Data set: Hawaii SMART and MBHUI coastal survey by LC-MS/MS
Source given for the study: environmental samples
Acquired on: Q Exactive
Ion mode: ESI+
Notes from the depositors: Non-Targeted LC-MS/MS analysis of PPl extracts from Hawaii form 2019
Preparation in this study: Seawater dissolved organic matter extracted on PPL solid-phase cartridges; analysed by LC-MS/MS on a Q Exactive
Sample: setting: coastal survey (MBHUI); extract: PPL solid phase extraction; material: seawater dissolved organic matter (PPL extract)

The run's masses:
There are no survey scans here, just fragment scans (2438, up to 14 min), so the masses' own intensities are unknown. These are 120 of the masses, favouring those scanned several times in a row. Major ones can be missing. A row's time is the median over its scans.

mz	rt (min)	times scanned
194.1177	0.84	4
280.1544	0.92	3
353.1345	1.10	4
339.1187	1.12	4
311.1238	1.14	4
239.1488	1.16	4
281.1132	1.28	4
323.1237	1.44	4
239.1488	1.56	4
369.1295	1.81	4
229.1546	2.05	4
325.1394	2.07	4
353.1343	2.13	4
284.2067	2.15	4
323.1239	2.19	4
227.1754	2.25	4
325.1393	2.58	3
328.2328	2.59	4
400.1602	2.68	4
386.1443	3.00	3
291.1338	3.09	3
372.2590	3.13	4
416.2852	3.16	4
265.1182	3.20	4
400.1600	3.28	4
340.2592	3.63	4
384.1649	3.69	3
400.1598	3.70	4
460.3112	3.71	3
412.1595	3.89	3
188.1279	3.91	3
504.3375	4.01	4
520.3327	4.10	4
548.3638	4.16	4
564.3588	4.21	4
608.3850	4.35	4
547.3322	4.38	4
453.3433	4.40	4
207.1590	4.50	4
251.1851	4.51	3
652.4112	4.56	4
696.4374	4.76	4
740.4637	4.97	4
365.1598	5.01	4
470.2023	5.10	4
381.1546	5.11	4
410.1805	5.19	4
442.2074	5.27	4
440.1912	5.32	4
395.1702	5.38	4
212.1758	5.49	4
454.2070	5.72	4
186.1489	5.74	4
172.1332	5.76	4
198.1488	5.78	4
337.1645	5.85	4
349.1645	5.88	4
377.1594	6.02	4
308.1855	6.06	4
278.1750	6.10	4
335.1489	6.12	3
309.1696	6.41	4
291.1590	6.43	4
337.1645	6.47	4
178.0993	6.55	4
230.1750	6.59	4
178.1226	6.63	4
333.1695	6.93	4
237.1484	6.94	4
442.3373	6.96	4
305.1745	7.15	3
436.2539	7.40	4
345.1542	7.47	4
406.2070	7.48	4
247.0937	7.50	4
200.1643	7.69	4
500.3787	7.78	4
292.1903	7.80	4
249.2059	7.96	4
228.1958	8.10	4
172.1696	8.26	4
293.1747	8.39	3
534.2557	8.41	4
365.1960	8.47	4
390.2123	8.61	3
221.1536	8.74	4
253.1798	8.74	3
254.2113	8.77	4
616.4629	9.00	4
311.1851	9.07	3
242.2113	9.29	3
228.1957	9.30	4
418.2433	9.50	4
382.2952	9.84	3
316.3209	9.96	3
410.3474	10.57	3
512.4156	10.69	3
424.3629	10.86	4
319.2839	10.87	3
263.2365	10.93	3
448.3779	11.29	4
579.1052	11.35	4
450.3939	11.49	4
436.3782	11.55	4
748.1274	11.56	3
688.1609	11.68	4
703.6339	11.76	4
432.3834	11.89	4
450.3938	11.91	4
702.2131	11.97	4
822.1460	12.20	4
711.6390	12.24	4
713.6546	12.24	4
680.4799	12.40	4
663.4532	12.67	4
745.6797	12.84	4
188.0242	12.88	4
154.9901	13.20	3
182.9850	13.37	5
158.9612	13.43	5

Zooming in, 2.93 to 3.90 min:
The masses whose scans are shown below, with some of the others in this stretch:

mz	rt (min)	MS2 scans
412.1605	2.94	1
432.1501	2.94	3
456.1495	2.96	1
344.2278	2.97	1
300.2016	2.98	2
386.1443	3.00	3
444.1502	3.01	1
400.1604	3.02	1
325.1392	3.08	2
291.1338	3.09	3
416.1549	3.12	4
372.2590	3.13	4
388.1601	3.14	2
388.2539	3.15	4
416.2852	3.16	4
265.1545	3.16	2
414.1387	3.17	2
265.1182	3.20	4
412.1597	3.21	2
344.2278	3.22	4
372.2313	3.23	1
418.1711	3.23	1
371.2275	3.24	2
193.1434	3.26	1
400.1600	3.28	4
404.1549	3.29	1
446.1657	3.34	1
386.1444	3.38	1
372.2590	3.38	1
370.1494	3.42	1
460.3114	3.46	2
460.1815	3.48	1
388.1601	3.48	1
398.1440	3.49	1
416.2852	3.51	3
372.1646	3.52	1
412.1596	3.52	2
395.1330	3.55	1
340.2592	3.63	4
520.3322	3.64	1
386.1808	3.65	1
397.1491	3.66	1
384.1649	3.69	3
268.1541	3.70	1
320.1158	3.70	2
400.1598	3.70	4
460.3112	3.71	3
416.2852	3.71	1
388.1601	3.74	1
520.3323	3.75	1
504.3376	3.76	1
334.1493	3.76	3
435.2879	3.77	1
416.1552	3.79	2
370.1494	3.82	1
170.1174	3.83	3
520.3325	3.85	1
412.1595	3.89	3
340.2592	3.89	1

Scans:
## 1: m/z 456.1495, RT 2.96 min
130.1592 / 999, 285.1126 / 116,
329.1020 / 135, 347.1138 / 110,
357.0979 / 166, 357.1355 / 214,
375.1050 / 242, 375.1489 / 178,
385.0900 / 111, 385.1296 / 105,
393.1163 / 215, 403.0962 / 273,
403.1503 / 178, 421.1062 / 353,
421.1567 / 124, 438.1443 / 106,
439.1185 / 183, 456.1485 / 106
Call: Tentative composition C20H26NO11+.

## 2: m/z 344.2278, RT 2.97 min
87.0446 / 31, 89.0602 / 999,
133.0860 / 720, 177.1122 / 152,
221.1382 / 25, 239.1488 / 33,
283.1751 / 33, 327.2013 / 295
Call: C14H30O8, seen as [M+NH4]+; assigned to heptaethylene glycol, OCCOCCOCCOCCOCCOCCOCCO.
Structure candidates for C14H30O8 [M+NH4]+, most likely first: heptaethylene glycol, OCCOCCOCCOCCOCCOCCOCCO, p=0.96 | none of these, p=0.04
Fragment ions: 89.0602: C4H9O2+ (*CCOCCO) | 133.0860: C6H13O3+ (*CCOCCOCCO) | 177.1122: C8H17O4+ (*CCOCCOCCOCCO) | 327.2013: C14H31O8+ loss of NH3

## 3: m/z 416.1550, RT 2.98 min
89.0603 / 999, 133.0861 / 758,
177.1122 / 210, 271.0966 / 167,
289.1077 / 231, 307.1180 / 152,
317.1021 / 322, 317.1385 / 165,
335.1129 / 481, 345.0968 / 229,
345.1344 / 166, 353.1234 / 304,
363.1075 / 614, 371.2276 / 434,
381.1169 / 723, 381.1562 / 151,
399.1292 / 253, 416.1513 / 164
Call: Likely formula C18H22O10 ([M+NH4]+, ion C18H26NO10+).
Fragment ions: 89.0603: C4H9O2+ | 133.0861: C6H13O3+ | 177.1122: C8H17O4+ | 271.0966: C16H15O4+ | 289.1077: C16H17O5+ | 307.1180: C16H19O6+ loss of C2H7NO4 | 317.1021: C17H17O6+ | 335.1129: C17H19O7+ | 345.0968: C18H17O7+ | 353.1234: C17H21O8+ loss of CH5NO2 | 363.1075: C18H19O8+ loss of 2 H2O + NH3 | 399.1292: C18H23O10+ loss of NH3 | 416.1513: C18H26NO10+ precursor

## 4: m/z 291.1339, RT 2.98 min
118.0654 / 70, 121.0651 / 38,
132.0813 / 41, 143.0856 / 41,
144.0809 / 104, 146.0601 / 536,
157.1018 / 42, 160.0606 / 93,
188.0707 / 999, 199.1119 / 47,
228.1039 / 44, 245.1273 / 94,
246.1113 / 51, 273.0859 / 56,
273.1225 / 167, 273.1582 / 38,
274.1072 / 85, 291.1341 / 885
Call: Composition C15H19N2O4+; not identified further.
Fragment ions: 118.0654: C8H8N+ loss of C7H11NO4 | 132.0813: C9H10N+ loss of C6H9NO4 | 143.0856: C11H11+ loss of C4H8N2O4 | 144.0809: C10H10N+ loss of C5H9NO4 | 146.0601: C9H8NO+ loss of C6H11NO3 | 157.1018: C12H13+ loss of C3H6N2O4 | 160.0606: C6H10NO4+ loss of C9H9N | 188.0707: C11H10NO2+ loss of C4H9NO2 | 199.1119: C14H15O+ loss of CH4N2O3 | 274.1072: C15H16NO4+ loss of NH3 | 291.1341: C15H19N2O4+ precursor

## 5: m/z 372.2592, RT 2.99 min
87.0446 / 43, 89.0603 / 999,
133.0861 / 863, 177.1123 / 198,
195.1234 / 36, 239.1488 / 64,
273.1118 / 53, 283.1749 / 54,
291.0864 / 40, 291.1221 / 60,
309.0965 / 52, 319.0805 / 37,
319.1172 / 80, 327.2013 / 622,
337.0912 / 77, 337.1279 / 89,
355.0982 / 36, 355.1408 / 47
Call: Likely formula C16H34O8 ([M+NH4]+, ion C16H38NO8+). Class: Organooxygen compounds.
Structure candidates for C16H34O8 [M+NH4]+, most likely first: CCOCCOCCOCCOCCOCCOCCOCCO, p=0.20 | none of these, p=0.80
Fragment ions: 87.0446: C4H7O2+ | 89.0603: C4H9O2+ | 133.0861: C6H13O3+ | 177.1123: C8H17O4+ | 239.1488: C10H23O6+ loss of C6H15NO2 | 283.1749: C12H27O7+ loss of C4H11NO | 327.2013: C14H31O8+ loss of C2H7N

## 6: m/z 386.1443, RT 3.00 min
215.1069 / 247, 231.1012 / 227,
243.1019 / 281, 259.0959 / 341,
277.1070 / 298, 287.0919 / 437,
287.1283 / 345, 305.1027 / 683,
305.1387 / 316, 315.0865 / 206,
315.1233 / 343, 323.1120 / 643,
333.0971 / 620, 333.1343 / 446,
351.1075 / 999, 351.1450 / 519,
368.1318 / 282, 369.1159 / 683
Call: Likely formula C17H20O9 ([M+NH4]+, ion C17H24NO9+).
Fragment ions: 215.1069: C14H15O2+ loss of C3H9NO7 | 231.1012: C14H15O3+ loss of C3H9NO6 | 243.1019: C15H15O3+ | 277.1070: C15H17O5+ loss of C2H7NO4 | 287.0919: C16H15O5+ | 305.1027: C16H17O6+ | 315.0865: C17H15O6+ | 333.0971: C17H17O7+ loss of 2 H2O + NH3 | 351.1075: C17H19O8+ loss of H2O + NH3

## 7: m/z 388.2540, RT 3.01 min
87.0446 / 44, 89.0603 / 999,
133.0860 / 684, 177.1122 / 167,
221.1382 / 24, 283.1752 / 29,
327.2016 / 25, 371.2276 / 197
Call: C16H34O9, seen as [M+NH4]+; assigned to Octaethylene glycol, OCCOCCOCCOCCOCCOCCOCCOCCO. Class: Organooxygen compounds.
Structure candidates for C16H34O9 [M+NH4]+, most likely first: Octaethylene glycol, OCCOCCOCCOCCOCCOCCOCCOCCO, p=0.91 | none of these, p=0.09
Fragment ions: 87.0446: C4H7O2+ | 89.0603: C4H9O2+ (*CCOCCO) | 133.0860: C6H13O3+ (*CCOCCOCCO) | 177.1122: C8H17O4+ (*CCOCCOCCOCCO) | 371.2276: C16H35O9+ loss of NH3

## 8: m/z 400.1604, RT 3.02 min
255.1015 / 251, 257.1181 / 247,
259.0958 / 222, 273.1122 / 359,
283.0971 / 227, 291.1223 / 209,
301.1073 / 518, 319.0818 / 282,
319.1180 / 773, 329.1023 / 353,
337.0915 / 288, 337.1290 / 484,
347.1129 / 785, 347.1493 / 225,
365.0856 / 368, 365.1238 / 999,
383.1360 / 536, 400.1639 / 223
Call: Composition C18H26NO9+; not identified further.
Fragment ions: 255.1015: C16H15O3+ | 257.1181: C16H17O3+ | 273.1122: C16H17O4+ | 283.0971: C17H15O4+ | 291.1223: C16H19O5+ loss of C2H7NO4 | 301.1073: C17H17O5+ | 319.0818: C16H15O7+ | 319.1180: C17H19O6+ | 329.1023: C18H17O6+ | 337.0915: C16H17O8+ | 337.1290: C17H21O7+ loss of CH5NO2 | 347.1129: C18H19O7+ loss of 2 H2O + NH3 | 365.1238: C18H21O8+ loss of H2O + NH3 | 400.1639: C18H26NO9+ precursor

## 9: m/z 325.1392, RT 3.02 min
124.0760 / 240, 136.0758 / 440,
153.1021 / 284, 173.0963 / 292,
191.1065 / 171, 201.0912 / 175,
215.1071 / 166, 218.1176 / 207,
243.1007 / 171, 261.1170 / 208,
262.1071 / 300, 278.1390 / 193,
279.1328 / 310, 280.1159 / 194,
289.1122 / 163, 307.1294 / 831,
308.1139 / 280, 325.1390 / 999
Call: Composition C15H21N2O6+; not identified further.
Fragment ions: 124.0760: C7H10NO+ | 136.0758: C8H10NO+ loss of C7H11NO5 | 153.1021: C8H13N2O+ loss of C7H8O5 | 173.0963: C12H13O+ loss of C3H8N2O5 | 191.1065: C12H15O2+ loss of C3H6N2O4 | 201.0912: C13H13O2+ loss of C2H8N2O4 | 215.1071: C14H15O2+ loss of CH6N2O4 | 218.1176: C13H16NO2+ loss of C2H5NO4 | 262.1071: C14H16NO4+ loss of CH5NO2 | 307.1294: C15H19N2O5+ loss of H2O | 308.1139: C15H18NO6+ loss of NH3 | 325.1390: C15H21N2O6+ precursor

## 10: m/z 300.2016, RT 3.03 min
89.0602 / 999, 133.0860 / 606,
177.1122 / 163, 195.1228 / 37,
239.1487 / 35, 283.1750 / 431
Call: C12H26O7, seen as [M+NH4]+; assigned to Hexaethylene glycol, OCCOCCOCCOCCOCCOCCO. Class: Organooxygen compounds.
Structure candidates for C12H26O7 [M+NH4]+, most likely first: Hexaethylene glycol, OCCOCCOCCOCCOCCOCCO, p=0.95 | none of these, p=0.05
Fragment ions: 89.0602: C4H9O2+ (*CCOCCO) | 133.0860: C6H13O3+ (*CCOCCOCCO) | 283.1750: C12H27O7+ loss of NH3

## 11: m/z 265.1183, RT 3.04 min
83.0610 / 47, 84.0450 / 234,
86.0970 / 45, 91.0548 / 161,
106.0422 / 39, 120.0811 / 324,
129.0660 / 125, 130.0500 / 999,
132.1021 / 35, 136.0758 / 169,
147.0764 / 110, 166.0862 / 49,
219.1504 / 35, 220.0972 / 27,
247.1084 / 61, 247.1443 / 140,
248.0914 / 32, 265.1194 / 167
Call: C13H16N2O4, [M+H]+: Phenylacetylglutamine or an isomer (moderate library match). NC(=O)CCC(NC(=O)Cc1ccccc1)C(=O)O.
Fragment ions: 83.0610: C4H7N2+ loss of C9H10O4 | 84.0450: C4H6NO+ loss of C9H11NO3 | 91.0548: C7H7+ loss of C6H10N2O4 | 129.0660: C5H9N2O2+ loss of C8H8O2 | 130.0500: C5H8NO3+ loss of C8H9NO | 136.0758: C8H10NO+ loss of C5H7NO3 | 147.0764: C5H11N2O3+ loss of C8H6O | 220.0972: C12H14NO3+ loss of CH3NO | 247.1084: C13H15N2O3+ loss of H2O | 248.0914: C13H14NO4+ loss of NH3 | 265.1194: C13H17N2O4+ precursor

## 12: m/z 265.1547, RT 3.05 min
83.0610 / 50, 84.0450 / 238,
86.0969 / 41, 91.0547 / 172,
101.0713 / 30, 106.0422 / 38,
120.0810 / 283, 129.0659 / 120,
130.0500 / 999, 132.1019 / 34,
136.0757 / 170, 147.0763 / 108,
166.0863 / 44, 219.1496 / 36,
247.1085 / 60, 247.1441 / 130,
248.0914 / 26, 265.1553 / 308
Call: Level 3: related to FA 9:4 amide of glutamine, with +H2 -O (-13.9793 Da). (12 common, 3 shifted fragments) Ion C14H21N2O3+, neutral C14H20N2O3. The link is tentative.
Fragment ions: 83.0610: C4H7N2+ loss of C10H14O3 | 84.0450: C4H6NO+ loss of C10H15NO2 | 86.0969: C5H12N+ loss of C9H9NO3 | 91.0547: C7H7+ loss of C7H14N2O3 | 101.0713: C4H9N2O+ loss of C10H12O2 | 120.0810: C8H10N+ loss of C6H11NO3 | 129.0659: C5H9N2O2+ loss of C9H12O | 130.0500: C5H8NO3+ loss of C9H13N | 132.1019: C6H14NO2+ loss of C8H7NO | 147.0763: C5H11N2O3+ loss of C9H10 | 219.1496: C13H19N2O+ loss of CH2O2 | 247.1441: C14H19N2O2+ loss of H2O | 265.1553: C14H21N2O3+ precursor

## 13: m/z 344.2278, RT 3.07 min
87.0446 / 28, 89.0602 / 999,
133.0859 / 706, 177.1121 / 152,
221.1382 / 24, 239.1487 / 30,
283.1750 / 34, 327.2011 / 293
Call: C14H30O8, seen as [M+NH4]+; assigned to heptaethylene glycol, OCCOCCOCCOCCOCCOCCOCCO. Class: Organooxygen compounds.
Structure candidates for C14H30O8 [M+NH4]+, most likely first: heptaethylene glycol, OCCOCCOCCOCCOCCOCCOCCO, p=0.96 | none of these, p=0.04
Fragment ions: 89.0602: C4H9O2+ (*CCOCCO) | 133.0859: C6H13O3+ (*CCOCCOCCO) | 177.1121: C8H17O4+ (*CCOCCOCCOCCO) | 327.2011: C14H31O8+ loss of NH3

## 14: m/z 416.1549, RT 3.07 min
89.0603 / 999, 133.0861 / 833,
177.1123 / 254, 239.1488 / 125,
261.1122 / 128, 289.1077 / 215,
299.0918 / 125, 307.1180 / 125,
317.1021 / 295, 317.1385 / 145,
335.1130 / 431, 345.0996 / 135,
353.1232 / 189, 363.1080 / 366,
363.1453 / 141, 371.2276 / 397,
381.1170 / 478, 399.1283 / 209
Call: Likely formula C18H22O10 ([M+NH4]+, ion C18H26NO10+).
Fragment ions: 89.0603: C4H9O2+ | 133.0861: C6H13O3+ | 177.1123: C8H17O4+ | 261.1122: C15H17O4+ loss of C3H9NO6 | 289.1077: C16H17O5+ | 299.0918: C17H15O5+ | 307.1180: C16H19O6+ loss of C2H7NO4 | 317.1021: C17H17O6+ | 335.1130: C17H19O7+ | 353.1232: C17H21O8+ loss of CH5NO2 | 363.1080: C18H19O8+ loss of 2 H2O + NH3 | 399.1283: C18H23O10+ loss of NH3

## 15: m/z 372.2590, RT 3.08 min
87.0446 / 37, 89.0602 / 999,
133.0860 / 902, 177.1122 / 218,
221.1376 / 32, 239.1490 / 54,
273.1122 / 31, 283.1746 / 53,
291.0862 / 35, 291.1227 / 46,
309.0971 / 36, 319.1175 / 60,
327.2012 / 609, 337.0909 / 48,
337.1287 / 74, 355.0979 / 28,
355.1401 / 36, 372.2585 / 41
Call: Likely formula C16H34O8 ([M+NH4]+, ion C16H38NO8+).
Structure candidates for C16H34O8 [M+NH4]+, most likely first: CCOCCOCCOCCOCCOCCOCCOCCO, p=0.20 | none of these, p=0.80
Fragment ions: 89.0602: C4H9O2+ | 133.0860: C6H13O3+ | 177.1122: C8H17O4+ | 239.1490: C10H23O6+ loss of C6H15NO2 | 327.2012: C14H31O8+ loss of C2H7N | 372.2585: C16H38NO8+ precursor

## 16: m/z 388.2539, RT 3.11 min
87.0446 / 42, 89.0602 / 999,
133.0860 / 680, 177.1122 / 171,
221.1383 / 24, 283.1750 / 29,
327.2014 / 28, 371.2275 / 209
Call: C16H34O9, seen as [M+NH4]+; assigned to Octaethylene glycol, OCCOCCOCCOCCOCCOCCOCCOCCO.
Structure candidates for C16H34O9 [M+NH4]+, most likely first: Octaethylene glycol, OCCOCCOCCOCCOCCOCCOCCOCCO, p=0.91 | none of these, p=0.09
Fragment ions: 87.0446: C4H7O2+ | 89.0602: C4H9O2+ (*CCOCCO) | 133.0860: C6H13O3+ (*CCOCCOCCO) | 177.1122: C8H17O4+ (*CCOCCOCCOCCO) | 371.2275: C16H35O9+ loss of NH3

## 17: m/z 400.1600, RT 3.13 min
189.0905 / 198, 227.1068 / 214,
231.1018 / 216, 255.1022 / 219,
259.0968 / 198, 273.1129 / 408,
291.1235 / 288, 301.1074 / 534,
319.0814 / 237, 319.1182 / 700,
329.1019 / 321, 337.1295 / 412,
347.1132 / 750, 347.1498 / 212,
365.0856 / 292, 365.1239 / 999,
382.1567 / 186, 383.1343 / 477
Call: Composition C18H26NO9+; not identified further.
Fragment ions: 189.0905: C12H13O2+ | 227.1068: C15H15O2+ | 231.1018: C14H15O3+ loss of C4H11NO6 | 255.1022: C16H15O3+ | 259.0968: C15H15O4+ | 273.1129: C16H17O4+ | 291.1235: C16H19O5+ loss of C2H7NO4 | 301.1074: C17H17O5+ | 319.0814: C16H15O7+ | 319.1182: C17H19O6+ | 329.1019: C18H17O6+ | 337.1295: C17H21O7+ loss of CH5NO2 | 347.1132: C18H19O7+ loss of 2 H2O + NH3 | 365.1239: C18H21O8+ loss of H2O + NH3 | 383.1343: C18H23O9+ loss of NH3

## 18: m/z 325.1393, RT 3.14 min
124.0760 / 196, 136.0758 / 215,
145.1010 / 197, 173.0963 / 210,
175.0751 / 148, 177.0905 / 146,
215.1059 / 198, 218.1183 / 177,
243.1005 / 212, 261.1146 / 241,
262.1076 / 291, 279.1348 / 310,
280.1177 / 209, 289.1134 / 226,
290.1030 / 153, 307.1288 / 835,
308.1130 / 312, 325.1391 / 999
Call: Composition C15H21N2O6+; not identified further. Another ion of the same compound would help confirm this.
Fragment ions: 124.0760: C7H10NO+ | 136.0758: C8H10NO+ loss of C7H11NO5 | 145.1010: C11H13+ loss of C4H8N2O6 | 173.0963: C12H13O+ loss of C3H8N2O5 | 175.0751: C11H11O2+ loss of C4H10N2O4 | 177.0905: C11H13O2+ loss of C4H8N2O4 | 218.1183: C13H16NO2+ loss of C2H5NO4 | 262.1076: C14H16NO4+ loss of CH5NO2 | 279.1348: C14H19N2O4+ loss of CH2O2 | 280.1177: C14H18NO5+ loss of CH3NO | 290.1030: C15H16NO5+ loss of H2O + NH3 | 307.1288: C15H19N2O5+ loss of H2O | 308.1130: C15H18NO6+ loss of NH3 | 325.1391: C15H21N2O6+ precursor

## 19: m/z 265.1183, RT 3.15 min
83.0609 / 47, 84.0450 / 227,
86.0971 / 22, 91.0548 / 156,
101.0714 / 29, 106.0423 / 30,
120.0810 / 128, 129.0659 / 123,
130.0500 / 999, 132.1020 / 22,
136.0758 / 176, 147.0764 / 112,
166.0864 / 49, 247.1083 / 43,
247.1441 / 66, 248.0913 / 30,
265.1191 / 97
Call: C13H16N2O4, seen as [M+H]+. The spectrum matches Phenylacetylglutamine, NC(=O)CCC(NC(=O)Cc1ccccc1)C(=O)O (MSI level 2). A positional isomer or stereoisomer could give the same spectrum.
Fragment ions: 83.0609: C4H7N2+ loss of C9H10O4 | 84.0450: C4H6NO+ loss of C9H11NO3 | 91.0548: C7H7+ benzyl/tropylium | 101.0714: C4H9N2O+ loss of C9H8O3 | 129.0659: C5H9N2O2+ loss of C8H8O2 | 130.0500: C5H8NO3+ (*C(CCC(N)=O)C(=O)O) | 136.0758: C8H10NO+ (*NC(=O)Cc1ccccc1) | 147.0764: C5H11N2O3+ (*NC(CCC(N)=O)C(=O)O) | 247.1083: C13H15N2O3+ loss of H2O | 248.0913: C13H14NO4+ loss of NH3 | 265.1191: C13H17N2O4+ precursor

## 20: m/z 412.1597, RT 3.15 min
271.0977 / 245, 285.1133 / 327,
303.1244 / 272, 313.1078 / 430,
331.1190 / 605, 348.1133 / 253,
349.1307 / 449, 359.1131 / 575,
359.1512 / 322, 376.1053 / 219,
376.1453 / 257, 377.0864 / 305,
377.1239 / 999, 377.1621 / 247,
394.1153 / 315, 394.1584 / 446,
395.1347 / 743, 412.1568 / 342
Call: Likely formula C19H22O9 ([M+NH4]+, ion C19H26NO9+).
Fragment ions: 271.0977: C16H15O4+ | 285.1133: C17H17O4+ | 303.1244: C17H19O5+ loss of C2H7NO4 | 313.1078: C18H17O5+ | 331.1190: C18H19O6+ | 359.1131: C19H19O7+ loss of 2 H2O + NH3 | 377.1239: C19H21O8+ loss of H2O + NH3 | 395.1347: C19H23O9+ loss of NH3 | 412.1568: C19H26NO9+ precursor

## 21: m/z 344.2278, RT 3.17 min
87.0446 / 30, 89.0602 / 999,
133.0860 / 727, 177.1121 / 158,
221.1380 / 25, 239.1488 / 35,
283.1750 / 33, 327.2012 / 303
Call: C14H30O8, seen as [M+NH4]+; assigned to heptaethylene glycol, OCCOCCOCCOCCOCCOCCOCCO. Class: Organooxygen compounds.
Structure candidates for C14H30O8 [M+NH4]+, most likely first: heptaethylene glycol, OCCOCCOCCOCCOCCOCCOCCO, p=0.96 | none of these, p=0.04
Fragment ions: 89.0602: C4H9O2+ (*CCOCCO) | 133.0860: C6H13O3+ (*CCOCCOCCO) | 177.1121: C8H17O4+ (*CCOCCOCCOCCO) | 327.2012: C14H31O8+ loss of NH3

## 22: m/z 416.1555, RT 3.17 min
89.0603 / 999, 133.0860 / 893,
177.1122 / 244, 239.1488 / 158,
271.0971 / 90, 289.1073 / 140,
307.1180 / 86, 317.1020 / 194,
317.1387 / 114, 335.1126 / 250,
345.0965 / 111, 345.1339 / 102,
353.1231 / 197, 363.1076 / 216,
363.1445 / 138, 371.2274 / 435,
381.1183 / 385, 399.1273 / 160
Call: Likely formula C18H22O10 ([M+NH4]+, ion C18H26NO10+).
Fragment ions: 89.0603: C4H9O2+ | 133.0860: C6H13O3+ | 177.1122: C8H17O4+ | 271.0971: C16H15O4+ | 289.1073: C16H17O5+ | 307.1180: C16H19O6+ loss of C2H7NO4 | 317.1020: C17H17O6+ | 335.1126: C17H19O7+ | 345.0965: C18H17O7+ | 353.1231: C17H21O8+ loss of CH5NO2 | 363.1076: C18H19O8+ loss of 2 H2O + NH3 | 381.1183: C18H21O9+ loss of H2O + NH3

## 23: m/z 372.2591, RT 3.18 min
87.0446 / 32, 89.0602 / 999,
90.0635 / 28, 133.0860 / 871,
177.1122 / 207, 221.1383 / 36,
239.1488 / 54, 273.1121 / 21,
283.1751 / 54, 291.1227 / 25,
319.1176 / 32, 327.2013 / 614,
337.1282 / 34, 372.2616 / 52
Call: Likely formula C16H34O8 ([M+NH4]+, ion C16H38NO8+).
Structure candidates for C16H34O8 [M+NH4]+, most likely first: CCOCCOCCOCCOCCOCCOCCOCCO, p=0.20 | none of these, p=0.80
Fragment ions: 89.0602: C4H9O2+ | 133.0860: C6H13O3+ | 177.1122: C8H17O4+ | 239.1488: C10H23O6+ loss of C6H15NO2 | 283.1751: C12H27O7+ loss of C4H11NO | 327.2013: C14H31O8+ loss of C2H7N | 372.2616: C16H38NO8+ precursor

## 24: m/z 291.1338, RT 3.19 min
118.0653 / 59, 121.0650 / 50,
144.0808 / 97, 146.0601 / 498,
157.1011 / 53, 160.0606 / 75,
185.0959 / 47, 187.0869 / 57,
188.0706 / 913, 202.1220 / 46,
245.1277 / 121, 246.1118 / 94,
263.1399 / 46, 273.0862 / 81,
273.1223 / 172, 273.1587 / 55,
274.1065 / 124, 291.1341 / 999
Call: Likely formula C15H18N2O4 ([M+H]+, ion C15H19N2O4+).
Fragment ions: 118.0653: C8H8N+ loss of C7H11NO4 | 121.0650: C8H9O+ loss of C7H10N2O3 | 144.0808: C10H10N+ loss of C5H9NO4 | 146.0601: C9H8NO+ loss of C6H11NO3 | 157.1011: C12H13+ loss of C3H6N2O4 | 160.0606: C6H10NO4+ loss of C9H9N | 185.0959: C13H13O+ loss of C2H6N2O3 | 187.0869: C11H11N2O+ loss of C4H8O3 | 188.0706: C11H10NO2+ loss of C4H9NO2 | 263.1399: C14H19N2O3+ loss of CO | 291.1341: C15H19N2O4+ precursor

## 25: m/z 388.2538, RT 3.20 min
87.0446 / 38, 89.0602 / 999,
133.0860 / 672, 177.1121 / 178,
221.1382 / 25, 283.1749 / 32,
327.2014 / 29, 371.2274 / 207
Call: C16H34O9, seen as [M+NH4]+; assigned to Octaethylene glycol, OCCOCCOCCOCCOCCOCCOCCOCCO.
Structure candidates for C16H34O9 [M+NH4]+, most likely first: Octaethylene glycol, OCCOCCOCCOCCOCCOCCOCCOCCO, p=0.91 | none of these, p=0.09
Fragment ions: 89.0602: C4H9O2+ (*CCOCCO) | 133.0860: C6H13O3+ (*CCOCCOCCO) | 177.1121: C8H17O4+ (*CCOCCOCCOCCO) | 371.2274: C16H35O9+ loss of NH3

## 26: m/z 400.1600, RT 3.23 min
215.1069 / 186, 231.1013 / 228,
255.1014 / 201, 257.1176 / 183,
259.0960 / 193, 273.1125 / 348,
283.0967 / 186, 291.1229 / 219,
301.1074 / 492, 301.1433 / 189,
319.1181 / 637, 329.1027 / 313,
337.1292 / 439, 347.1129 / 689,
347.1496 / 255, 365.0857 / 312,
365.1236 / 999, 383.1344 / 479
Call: Likely formula C18H22O9 ([M+NH4]+, ion C18H26NO9+).
Fragment ions: 215.1069: C14H15O2+ loss of C4H11NO7 | 231.1013: C14H15O3+ loss of C4H11NO6 | 255.1014: C16H15O3+ | 257.1176: C16H17O3+ | 273.1125: C16H17O4+ | 283.0967: C17H15O4+ | 291.1229: C16H19O5+ loss of C2H7NO4 | 301.1074: C17H17O5+ | 319.1181: C17H19O6+ | 329.1027: C18H17O6+ | 337.1292: C17H21O7+ loss of CH5NO2 | 347.1129: C18H19O7+ loss of 2 H2O + NH3 | 365.1236: C18H21O8+ loss of H2O + NH3 | 383.1344: C18H23O9+ loss of NH3

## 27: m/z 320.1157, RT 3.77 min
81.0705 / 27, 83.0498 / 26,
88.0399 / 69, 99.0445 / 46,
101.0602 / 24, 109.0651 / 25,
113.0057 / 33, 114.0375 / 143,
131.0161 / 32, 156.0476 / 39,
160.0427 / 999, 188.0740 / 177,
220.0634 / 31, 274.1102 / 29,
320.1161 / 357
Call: Likely formula C13H21NO6S ([M+H]+, ion C13H22NO6S+).
Fragment ions: 88.0399: C3H6NO2+ | 99.0445: C5H7O2+ | 114.0375: C5H8NS+ | 160.0427: C6H10NO2S+ loss of C7H12O4 | 188.0740: C8H14NO2S+ loss of C5H8O4 | 320.1161: C13H22NO6S+ precursor

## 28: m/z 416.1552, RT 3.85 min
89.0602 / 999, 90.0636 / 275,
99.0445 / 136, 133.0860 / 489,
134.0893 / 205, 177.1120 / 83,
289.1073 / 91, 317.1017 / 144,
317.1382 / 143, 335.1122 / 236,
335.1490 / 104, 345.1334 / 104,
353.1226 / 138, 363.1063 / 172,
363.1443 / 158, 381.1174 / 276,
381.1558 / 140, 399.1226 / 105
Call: Likely formula C18H22O10 ([M+NH4]+, ion C18H26NO10+).
Fragment ions: 89.0602: C4H9O2+ | 99.0445: C5H7O2+ | 133.0860: C6H13O3+ | 177.1120: C8H17O4+ | 289.1073: C16H17O5+ | 317.1017: C17H17O6+ | 335.1122: C17H19O7+ | 353.1226: C17H21O8+ loss of CH5NO2

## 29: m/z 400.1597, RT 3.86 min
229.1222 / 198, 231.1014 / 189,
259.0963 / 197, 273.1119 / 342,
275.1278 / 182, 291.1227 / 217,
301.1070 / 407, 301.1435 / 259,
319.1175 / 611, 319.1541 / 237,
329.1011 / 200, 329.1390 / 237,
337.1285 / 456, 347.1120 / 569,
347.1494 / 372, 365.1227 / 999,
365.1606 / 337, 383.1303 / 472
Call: Likely formula C18H22O9 ([M+NH4]+, ion C18H26NO9+).
Fragment ions: 229.1222: C15H17O2+ loss of C3H9NO7 | 231.1014: C14H15O3+ loss of C4H11NO6 | 259.0963: C15H15O4+ | 273.1119: C16H17O4+ | 275.1278: C16H19O4+ loss of C2H7NO5 | 291.1227: C16H19O5+ loss of C2H7NO4 | 301.1070: C17H17O5+ | 319.1175: C17H19O6+ | 337.1285: C17H21O7+ loss of CH5NO2 | 365.1227: C18H21O8+ loss of H2O + NH3

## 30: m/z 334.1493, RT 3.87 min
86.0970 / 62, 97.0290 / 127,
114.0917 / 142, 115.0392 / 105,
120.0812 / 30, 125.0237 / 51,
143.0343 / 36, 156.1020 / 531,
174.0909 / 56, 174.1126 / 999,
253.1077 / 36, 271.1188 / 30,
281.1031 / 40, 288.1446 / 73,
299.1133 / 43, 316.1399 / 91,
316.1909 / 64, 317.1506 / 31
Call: Composition C14H24NO8+; not identified further.
Fragment ions: 86.0970: C5H12N+ | 97.0290: C5H5O2+ | 114.0917: C6H12NO+ | 115.0392: C5H7O3+ | 125.0237: C6H5O3+ | 156.1020: C8H14NO2+ loss of C6H10O6 | 174.0909: C11H12NO+ | 174.1126: C8H16NO3+ loss of C6H8O5 | 281.1031: C14H17O6+ loss of 2 H2O + NH3 | 288.1446: C13H22NO6+ loss of CH2O2 | 299.1133: C14H19O7+ loss of H2O + NH3 | 316.1399: C14H22NO7+ loss of H2O

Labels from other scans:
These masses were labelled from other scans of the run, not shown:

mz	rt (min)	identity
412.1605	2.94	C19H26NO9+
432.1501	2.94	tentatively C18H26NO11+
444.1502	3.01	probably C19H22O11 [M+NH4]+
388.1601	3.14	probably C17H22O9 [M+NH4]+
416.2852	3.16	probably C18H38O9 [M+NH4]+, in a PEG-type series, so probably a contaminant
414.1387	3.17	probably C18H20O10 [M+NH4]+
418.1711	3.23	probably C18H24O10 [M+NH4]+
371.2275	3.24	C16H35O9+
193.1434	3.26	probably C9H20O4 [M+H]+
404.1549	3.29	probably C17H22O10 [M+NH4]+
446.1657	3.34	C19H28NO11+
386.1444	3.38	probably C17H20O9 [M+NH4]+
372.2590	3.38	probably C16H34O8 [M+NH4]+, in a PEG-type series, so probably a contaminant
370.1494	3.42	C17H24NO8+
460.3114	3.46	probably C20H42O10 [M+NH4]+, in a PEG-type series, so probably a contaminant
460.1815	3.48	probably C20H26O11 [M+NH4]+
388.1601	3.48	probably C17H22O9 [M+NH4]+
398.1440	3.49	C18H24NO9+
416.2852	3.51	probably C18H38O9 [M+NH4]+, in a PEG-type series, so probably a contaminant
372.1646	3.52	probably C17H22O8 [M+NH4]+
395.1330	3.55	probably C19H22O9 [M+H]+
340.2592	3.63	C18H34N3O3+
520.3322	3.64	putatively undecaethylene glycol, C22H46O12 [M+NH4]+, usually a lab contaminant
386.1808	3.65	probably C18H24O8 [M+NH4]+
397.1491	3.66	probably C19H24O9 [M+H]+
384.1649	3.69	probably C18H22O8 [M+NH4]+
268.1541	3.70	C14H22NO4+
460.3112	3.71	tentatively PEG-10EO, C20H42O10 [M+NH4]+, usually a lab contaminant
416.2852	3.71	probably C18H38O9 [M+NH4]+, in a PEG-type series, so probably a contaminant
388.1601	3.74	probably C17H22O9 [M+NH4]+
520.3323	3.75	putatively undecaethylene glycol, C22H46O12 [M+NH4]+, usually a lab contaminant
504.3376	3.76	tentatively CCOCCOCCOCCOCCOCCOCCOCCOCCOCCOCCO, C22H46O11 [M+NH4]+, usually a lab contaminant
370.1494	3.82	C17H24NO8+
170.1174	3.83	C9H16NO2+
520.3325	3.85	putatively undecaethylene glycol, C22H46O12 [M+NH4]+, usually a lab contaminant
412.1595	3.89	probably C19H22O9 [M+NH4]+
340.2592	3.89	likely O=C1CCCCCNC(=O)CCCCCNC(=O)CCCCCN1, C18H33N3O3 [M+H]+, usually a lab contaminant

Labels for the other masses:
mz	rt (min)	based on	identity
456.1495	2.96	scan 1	tentatively C20H26NO11+
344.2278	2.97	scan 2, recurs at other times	heptaethylene glycol, C14H30O8 [M+NH4]+, usually a lab contaminant (perhaps background, or a peak's tail)
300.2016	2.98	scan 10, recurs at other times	Hexaethylene glycol, C12H26O7 [M+NH4]+, usually a lab contaminant (perhaps background, or a peak's tail)
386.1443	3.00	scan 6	probably C17H20O9 [M+NH4]+
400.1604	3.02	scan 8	C18H26NO9+
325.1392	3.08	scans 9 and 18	C15H21N2O6+
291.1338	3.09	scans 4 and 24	probably C15H18N2O4 [M+H]+
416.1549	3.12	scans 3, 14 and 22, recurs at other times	probably C18H22O10 [M+NH4]+ (perhaps background, or a peak's tail)
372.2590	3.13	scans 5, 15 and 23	probably C16H34O8 [M+NH4]+, in a PEG-type series, so probably a contaminant
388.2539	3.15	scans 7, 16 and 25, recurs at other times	Octaethylene glycol, C16H34O9 [M+NH4]+, usually a lab contaminant (perhaps background, or a peak's tail)
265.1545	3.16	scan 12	C14H21N2O3+
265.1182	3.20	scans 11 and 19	putatively Phenylacetylglutamine, C13H16N2O4 [M+H]+
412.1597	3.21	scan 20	probably C19H22O9 [M+NH4]+
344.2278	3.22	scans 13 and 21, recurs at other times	heptaethylene glycol, C14H30O8 [M+NH4]+, usually a lab contaminant (perhaps background, or a peak's tail)
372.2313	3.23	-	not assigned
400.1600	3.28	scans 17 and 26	probably C18H22O9 [M+NH4]+
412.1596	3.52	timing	probably [M+NH4]+ of the molecule that gives 395.1330 (C19H22O9)
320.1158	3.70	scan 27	probably C13H21NO6S [M+H]+
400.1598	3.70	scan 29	probably C18H22O9 [M+NH4]+
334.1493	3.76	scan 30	C14H24NO8+
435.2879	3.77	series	probably a PEG-type polymer or detergent, in a series 44.026 Da apart in neutral mass
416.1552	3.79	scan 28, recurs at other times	probably C18H22O10 [M+NH4]+ (perhaps background, or a peak's tail)

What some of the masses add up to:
- At 3.55 min, 2 masses probably come from one molecule, C19H22O9: 395.1330 [M+H]+ and 412.1596 [M+NH4]+.